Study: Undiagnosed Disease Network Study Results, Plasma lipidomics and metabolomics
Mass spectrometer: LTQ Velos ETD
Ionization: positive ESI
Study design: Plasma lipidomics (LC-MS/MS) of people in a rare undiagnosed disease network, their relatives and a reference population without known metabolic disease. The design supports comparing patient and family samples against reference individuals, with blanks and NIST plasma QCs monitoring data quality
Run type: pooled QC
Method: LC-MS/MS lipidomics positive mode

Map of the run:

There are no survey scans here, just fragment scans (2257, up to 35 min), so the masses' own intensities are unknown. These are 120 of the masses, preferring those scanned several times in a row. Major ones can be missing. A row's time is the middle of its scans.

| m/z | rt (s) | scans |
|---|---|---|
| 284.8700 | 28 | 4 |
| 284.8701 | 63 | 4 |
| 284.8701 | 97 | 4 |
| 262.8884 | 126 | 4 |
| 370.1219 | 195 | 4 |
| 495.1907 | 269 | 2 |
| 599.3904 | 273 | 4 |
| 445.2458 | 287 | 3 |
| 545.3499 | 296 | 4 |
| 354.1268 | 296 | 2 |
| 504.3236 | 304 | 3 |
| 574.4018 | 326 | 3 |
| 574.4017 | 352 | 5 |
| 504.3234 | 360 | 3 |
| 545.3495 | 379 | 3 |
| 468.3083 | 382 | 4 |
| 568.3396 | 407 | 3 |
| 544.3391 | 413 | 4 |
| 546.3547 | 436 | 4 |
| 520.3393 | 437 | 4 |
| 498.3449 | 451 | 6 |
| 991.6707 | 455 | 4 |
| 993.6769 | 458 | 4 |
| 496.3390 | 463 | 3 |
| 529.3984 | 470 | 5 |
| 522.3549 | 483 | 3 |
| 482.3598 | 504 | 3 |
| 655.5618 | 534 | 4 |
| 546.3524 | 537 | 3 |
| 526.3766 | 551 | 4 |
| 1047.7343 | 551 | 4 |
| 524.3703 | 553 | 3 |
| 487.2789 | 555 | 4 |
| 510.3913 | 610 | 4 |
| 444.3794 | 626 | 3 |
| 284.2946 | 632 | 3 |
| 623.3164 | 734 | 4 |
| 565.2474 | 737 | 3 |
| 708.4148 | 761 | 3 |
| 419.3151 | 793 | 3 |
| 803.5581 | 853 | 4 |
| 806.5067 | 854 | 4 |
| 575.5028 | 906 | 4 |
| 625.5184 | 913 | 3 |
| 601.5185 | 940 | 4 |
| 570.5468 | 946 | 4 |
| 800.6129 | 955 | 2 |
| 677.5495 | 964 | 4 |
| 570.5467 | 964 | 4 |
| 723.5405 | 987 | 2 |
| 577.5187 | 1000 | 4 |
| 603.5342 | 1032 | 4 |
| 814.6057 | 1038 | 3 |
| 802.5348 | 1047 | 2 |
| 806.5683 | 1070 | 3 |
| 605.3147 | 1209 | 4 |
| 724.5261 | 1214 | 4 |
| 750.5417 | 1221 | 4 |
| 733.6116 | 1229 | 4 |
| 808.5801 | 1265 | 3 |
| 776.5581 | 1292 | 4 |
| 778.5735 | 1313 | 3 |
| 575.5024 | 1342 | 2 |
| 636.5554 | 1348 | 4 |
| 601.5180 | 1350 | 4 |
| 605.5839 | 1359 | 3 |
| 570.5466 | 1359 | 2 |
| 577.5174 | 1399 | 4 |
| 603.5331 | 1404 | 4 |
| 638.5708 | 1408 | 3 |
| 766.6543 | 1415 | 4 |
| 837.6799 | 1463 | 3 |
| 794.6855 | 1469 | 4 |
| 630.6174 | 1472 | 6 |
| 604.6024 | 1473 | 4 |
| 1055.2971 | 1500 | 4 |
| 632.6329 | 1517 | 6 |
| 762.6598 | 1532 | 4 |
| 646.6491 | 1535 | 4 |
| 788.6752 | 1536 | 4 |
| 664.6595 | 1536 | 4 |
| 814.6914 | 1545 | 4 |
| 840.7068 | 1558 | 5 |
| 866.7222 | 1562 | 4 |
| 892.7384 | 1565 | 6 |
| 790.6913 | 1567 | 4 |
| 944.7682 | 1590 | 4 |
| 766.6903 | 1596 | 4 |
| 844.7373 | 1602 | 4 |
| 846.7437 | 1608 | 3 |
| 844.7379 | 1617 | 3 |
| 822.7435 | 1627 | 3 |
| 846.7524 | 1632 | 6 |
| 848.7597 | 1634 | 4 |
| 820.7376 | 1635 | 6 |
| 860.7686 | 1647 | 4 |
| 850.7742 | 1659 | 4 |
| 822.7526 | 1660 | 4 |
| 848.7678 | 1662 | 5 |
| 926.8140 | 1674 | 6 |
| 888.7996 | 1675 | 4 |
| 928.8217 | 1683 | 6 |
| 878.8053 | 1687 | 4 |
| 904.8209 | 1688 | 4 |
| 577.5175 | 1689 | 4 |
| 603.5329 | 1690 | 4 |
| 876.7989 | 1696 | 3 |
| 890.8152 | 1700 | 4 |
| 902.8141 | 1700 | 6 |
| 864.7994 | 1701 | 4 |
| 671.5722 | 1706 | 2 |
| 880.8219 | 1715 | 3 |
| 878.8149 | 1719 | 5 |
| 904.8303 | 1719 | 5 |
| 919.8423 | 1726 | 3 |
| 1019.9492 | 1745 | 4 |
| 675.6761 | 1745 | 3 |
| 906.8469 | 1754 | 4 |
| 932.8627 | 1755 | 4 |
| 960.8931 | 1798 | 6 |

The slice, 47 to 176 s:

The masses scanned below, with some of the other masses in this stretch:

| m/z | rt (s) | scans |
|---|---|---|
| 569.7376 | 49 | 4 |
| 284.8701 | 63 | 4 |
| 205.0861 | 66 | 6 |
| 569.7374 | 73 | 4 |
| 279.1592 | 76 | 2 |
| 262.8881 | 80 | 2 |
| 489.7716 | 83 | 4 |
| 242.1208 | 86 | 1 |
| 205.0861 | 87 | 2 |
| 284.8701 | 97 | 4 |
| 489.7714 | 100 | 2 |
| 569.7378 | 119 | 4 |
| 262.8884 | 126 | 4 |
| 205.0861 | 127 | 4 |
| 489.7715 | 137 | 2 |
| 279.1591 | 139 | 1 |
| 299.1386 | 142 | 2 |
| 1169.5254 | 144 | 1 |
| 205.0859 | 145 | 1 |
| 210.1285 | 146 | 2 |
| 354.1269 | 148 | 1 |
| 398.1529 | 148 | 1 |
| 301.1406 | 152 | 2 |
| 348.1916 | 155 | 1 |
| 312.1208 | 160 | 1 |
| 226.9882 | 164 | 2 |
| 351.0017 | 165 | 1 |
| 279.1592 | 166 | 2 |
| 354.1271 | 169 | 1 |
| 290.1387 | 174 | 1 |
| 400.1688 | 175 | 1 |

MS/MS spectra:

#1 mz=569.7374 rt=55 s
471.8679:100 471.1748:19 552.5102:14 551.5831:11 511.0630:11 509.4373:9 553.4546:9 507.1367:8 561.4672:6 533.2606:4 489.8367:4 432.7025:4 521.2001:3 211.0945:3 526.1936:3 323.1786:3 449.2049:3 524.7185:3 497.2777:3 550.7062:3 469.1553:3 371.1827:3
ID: Likely inorganic or metal-containing ion. A better scan would help confirm this.

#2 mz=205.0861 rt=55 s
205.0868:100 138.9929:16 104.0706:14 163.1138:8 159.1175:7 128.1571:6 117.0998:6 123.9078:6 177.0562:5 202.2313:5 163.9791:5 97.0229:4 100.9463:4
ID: Best ion formula, uncertain: C12H13O3+. A better scan would help confirm this.

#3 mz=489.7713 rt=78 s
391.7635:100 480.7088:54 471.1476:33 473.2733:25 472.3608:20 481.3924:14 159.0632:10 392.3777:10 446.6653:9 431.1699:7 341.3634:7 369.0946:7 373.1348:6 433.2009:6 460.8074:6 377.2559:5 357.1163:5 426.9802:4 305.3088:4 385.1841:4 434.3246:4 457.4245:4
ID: Likely inorganic or metal-containing ion. A better scan would help confirm this.

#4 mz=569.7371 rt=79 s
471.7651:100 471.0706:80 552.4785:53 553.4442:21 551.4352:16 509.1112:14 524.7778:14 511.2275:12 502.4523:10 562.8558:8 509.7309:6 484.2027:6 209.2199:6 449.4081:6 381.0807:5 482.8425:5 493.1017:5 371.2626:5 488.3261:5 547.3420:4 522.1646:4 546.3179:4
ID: Likely inorganic or metal-containing ion. A better scan would help confirm this.

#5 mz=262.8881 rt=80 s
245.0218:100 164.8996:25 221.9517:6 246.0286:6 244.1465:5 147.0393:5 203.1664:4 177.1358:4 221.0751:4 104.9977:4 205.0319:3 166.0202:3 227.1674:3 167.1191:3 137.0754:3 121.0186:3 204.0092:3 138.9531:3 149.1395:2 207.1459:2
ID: Likely inorganic or metal-containing ion. A better scan would help confirm this.

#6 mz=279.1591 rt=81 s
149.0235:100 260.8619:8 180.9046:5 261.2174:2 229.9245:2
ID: Likely formula C16H22O4 ([M+H]+, ion C16H23O4+). Class: Benzene and substituted derivatives.
Peak formulas, by exact mass:
- 149.0235: C8H5O3+

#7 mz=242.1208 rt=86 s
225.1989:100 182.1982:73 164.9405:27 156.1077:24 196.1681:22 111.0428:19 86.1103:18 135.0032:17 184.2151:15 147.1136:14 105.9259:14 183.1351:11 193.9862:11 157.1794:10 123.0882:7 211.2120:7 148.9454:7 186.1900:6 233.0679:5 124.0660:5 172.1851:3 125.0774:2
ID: Best ion formula, uncertain: C12H20NO2S+. A better scan would help confirm this. Much of the strong signal is not assigned to this ion.

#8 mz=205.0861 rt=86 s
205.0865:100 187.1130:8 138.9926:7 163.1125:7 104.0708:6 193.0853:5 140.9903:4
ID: Best ion formula, uncertain: C12H13O3+. A better scan would help confirm this.

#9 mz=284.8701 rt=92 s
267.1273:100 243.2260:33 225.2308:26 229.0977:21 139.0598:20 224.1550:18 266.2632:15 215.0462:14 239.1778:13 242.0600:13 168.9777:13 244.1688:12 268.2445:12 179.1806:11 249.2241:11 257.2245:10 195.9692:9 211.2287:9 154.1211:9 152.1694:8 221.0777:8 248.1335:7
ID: Likely inorganic or metal-containing ion. A better scan would help confirm this.

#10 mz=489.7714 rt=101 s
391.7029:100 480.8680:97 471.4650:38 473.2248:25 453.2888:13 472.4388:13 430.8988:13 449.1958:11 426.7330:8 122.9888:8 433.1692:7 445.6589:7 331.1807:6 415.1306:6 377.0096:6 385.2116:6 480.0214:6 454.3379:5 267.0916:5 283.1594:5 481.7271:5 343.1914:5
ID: Likely inorganic or metal-containing ion. A better scan would help confirm this.

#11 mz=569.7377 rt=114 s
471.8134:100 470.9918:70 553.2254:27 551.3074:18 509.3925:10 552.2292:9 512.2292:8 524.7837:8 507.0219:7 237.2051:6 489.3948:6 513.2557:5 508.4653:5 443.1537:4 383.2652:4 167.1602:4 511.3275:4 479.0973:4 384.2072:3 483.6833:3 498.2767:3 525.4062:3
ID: Likely inorganic or metal-containing ion. A better scan would help confirm this.

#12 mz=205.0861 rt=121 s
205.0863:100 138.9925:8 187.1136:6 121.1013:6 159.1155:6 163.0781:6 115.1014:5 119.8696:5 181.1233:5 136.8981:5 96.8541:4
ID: The ion is C12H13O3+. A better scan would help confirm this.

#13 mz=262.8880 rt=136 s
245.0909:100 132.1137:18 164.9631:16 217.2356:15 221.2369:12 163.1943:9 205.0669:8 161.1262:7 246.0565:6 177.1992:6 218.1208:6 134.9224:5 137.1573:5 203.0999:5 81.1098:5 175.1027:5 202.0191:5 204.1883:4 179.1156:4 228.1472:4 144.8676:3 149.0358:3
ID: Likely inorganic or metal-containing ion. A better scan would help confirm this.

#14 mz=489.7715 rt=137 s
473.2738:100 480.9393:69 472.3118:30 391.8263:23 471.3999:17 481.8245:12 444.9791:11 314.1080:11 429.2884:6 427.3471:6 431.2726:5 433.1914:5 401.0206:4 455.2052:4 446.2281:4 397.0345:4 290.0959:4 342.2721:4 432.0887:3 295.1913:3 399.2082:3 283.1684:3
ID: Likely inorganic or metal-containing ion. A better scan would help confirm this.

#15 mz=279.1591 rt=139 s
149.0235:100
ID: Likely formula C16H22O4 ([M+H]+, ion C16H23O4+). Class: Benzene and substituted derivatives.
Peak formulas, by exact mass:
- 149.0235: C8H5O3+
Possible structures for C16H22O4 [M+H]+ (probability):
- Dibutyl phthalate, CCCCOC(=O)c1ccccc1C(=O)OCCCC 27%
- Diisobutyl phthalate, CC(C)COC(=O)c1ccccc1C(=O)OCC(C)C 6%
- Octyl hydrogen phthalate, CCCCCCCCOC(=O)c1ccccc1C(=O)O 5%
- other 62%

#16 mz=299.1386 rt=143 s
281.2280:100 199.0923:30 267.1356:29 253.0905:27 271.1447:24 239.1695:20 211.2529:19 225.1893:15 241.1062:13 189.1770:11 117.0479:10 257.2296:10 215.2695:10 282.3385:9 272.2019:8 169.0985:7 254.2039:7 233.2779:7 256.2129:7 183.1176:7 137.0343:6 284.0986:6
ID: Best ion formula, uncertain: C17H19N2O3+. A better scan would help confirm this. Much of the strong signal is not assigned to this ion.

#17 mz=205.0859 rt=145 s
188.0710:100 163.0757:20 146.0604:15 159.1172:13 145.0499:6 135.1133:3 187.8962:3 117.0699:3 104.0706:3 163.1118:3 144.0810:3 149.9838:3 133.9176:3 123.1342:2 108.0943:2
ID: The ion is C12H13O3+. A better scan would help confirm this.

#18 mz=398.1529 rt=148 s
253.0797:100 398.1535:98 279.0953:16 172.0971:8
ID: Likely O=C(O)COCCN1CCN(C2=Nc3ccccc3Sc3ccccc32)CC1 (C21H23N3O3S, [M+H]+). Class: Benzothiazepines.
Peak formulas, by exact mass:
- 172.0971: C8H14NO3+
- 253.0797: C15H13N2S+
- 279.0953: C17H15N2S+
- 398.1535: precursor
Possible structures for C21H23N3O3S [M+H]+ (probability):
- O=C(O)COCCN1CCN(C2=Nc3ccccc3Sc3ccccc32)CC1 74%
- other 26%

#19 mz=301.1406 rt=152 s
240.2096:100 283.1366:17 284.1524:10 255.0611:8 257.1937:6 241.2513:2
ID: Best ion formula, uncertain: C16H22NaO4+. A better scan would help confirm this. Much of the strong signal is not assigned to this ion.

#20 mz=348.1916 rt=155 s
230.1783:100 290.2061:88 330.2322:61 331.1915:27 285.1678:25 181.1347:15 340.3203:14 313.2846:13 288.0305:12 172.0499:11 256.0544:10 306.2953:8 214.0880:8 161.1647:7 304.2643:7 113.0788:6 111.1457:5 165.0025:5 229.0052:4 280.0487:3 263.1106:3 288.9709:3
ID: By mass alone: 172.0499 C9H6N3O+, 161.1647 C8H21N2O+. No formula scored well. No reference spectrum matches.

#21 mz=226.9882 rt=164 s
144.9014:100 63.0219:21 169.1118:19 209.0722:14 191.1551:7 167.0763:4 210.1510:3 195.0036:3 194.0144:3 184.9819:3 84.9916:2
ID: Likely inorganic or metal-containing ion. A better scan would help confirm this.

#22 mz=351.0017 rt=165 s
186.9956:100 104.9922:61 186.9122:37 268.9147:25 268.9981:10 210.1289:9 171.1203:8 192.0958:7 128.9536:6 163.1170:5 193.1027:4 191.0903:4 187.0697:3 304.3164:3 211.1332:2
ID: Likely salt cluster ion: C8H12O8Na5+.

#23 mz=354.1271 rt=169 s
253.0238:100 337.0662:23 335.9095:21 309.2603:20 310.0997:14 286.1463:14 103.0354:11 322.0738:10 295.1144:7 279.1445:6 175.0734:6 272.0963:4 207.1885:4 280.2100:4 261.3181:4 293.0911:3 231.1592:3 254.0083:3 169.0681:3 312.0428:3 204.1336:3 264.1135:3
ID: Best ion formula, uncertain: C16H21FN3O3S+. A better scan would help confirm this. Much of the strong signal is not assigned to this ion.

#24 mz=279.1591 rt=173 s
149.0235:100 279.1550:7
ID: Likely formula C16H22O4 ([M+H]+, ion C16H23O4+). Class: Benzene and substituted derivatives. A better scan would help confirm this.
Peak formulas, by exact mass:
- 149.0235: C8H5O3+

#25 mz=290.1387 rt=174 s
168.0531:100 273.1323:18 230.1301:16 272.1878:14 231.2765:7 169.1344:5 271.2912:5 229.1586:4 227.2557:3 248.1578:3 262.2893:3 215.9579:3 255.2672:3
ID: The ion is C16H20NO4+. A better scan would help confirm this. Much of the strong signal is not assigned to this ion.

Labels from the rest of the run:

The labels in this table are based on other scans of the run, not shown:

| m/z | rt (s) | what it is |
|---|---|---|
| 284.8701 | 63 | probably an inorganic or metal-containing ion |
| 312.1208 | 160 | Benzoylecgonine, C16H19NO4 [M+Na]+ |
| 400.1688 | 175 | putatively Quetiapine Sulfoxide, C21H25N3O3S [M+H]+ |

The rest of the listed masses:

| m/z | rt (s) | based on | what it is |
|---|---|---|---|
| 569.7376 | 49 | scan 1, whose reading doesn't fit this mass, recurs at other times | unlabelled (perhaps background, or a peak's tail) |
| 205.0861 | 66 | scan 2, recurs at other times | tentatively C12H13O3+ (perhaps background, or a peak's tail) |
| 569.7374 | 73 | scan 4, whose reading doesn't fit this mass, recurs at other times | unlabelled (perhaps background, or a peak's tail) |
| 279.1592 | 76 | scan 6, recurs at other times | probably C16H22O4 [M+H]+ (perhaps background, or a peak's tail) |
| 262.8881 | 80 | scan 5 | probably an inorganic or metal-containing ion |
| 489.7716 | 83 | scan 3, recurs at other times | probably an inorganic or metal-containing ion (perhaps background, or a peak's tail) |
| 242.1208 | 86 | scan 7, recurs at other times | tentatively C12H20NO2S+ (the spectrum may be mixed) (perhaps background, or a peak's tail) |
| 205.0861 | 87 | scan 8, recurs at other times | tentatively C12H13O3+ (perhaps background, or a peak's tail) |
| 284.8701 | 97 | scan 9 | probably an inorganic or metal-containing ion |
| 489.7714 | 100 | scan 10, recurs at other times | probably an inorganic or metal-containing ion (perhaps background, or a peak's tail) |
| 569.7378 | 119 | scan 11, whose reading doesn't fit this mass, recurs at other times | unlabelled (perhaps background, or a peak's tail) |
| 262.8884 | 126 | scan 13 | probably an inorganic or metal-containing ion |
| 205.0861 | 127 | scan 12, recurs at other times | probably C12H13O3+ (perhaps background, or a peak's tail) |
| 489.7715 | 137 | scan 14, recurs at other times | probably an inorganic or metal-containing ion (perhaps background, or a peak's tail) |
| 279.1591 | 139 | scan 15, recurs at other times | probably C16H22O4 [M+H]+ (perhaps background, or a peak's tail) |
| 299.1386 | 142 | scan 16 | tentatively C17H19N2O3+ (the spectrum may be mixed) |
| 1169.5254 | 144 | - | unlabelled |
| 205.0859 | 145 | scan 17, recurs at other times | probably C12H13O3+ (perhaps background, or a peak's tail) |
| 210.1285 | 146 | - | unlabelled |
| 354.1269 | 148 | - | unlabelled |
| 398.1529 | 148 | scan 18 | likely O=C(O)COCCN1CCN(C2=Nc3ccccc3Sc3ccccc32)CC1, C21H23N3O3S [M+H]+ |
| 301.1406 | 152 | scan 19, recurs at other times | tentatively C16H22NaO4+ (the spectrum may be mixed) (perhaps background, or a peak's tail) |
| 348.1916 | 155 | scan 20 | unlabelled |
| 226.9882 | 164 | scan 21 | probably an inorganic or metal-containing ion |
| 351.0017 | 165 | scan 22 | probably a salt cluster ion |
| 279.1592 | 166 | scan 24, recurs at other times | probably C16H22O4 [M+H]+ (perhaps background, or a peak's tail) |
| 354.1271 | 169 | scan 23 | tentatively C16H21FN3O3S+ (the spectrum may be mixed) |
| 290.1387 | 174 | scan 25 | probably C16H20NO4+ (the spectrum may be mixed) |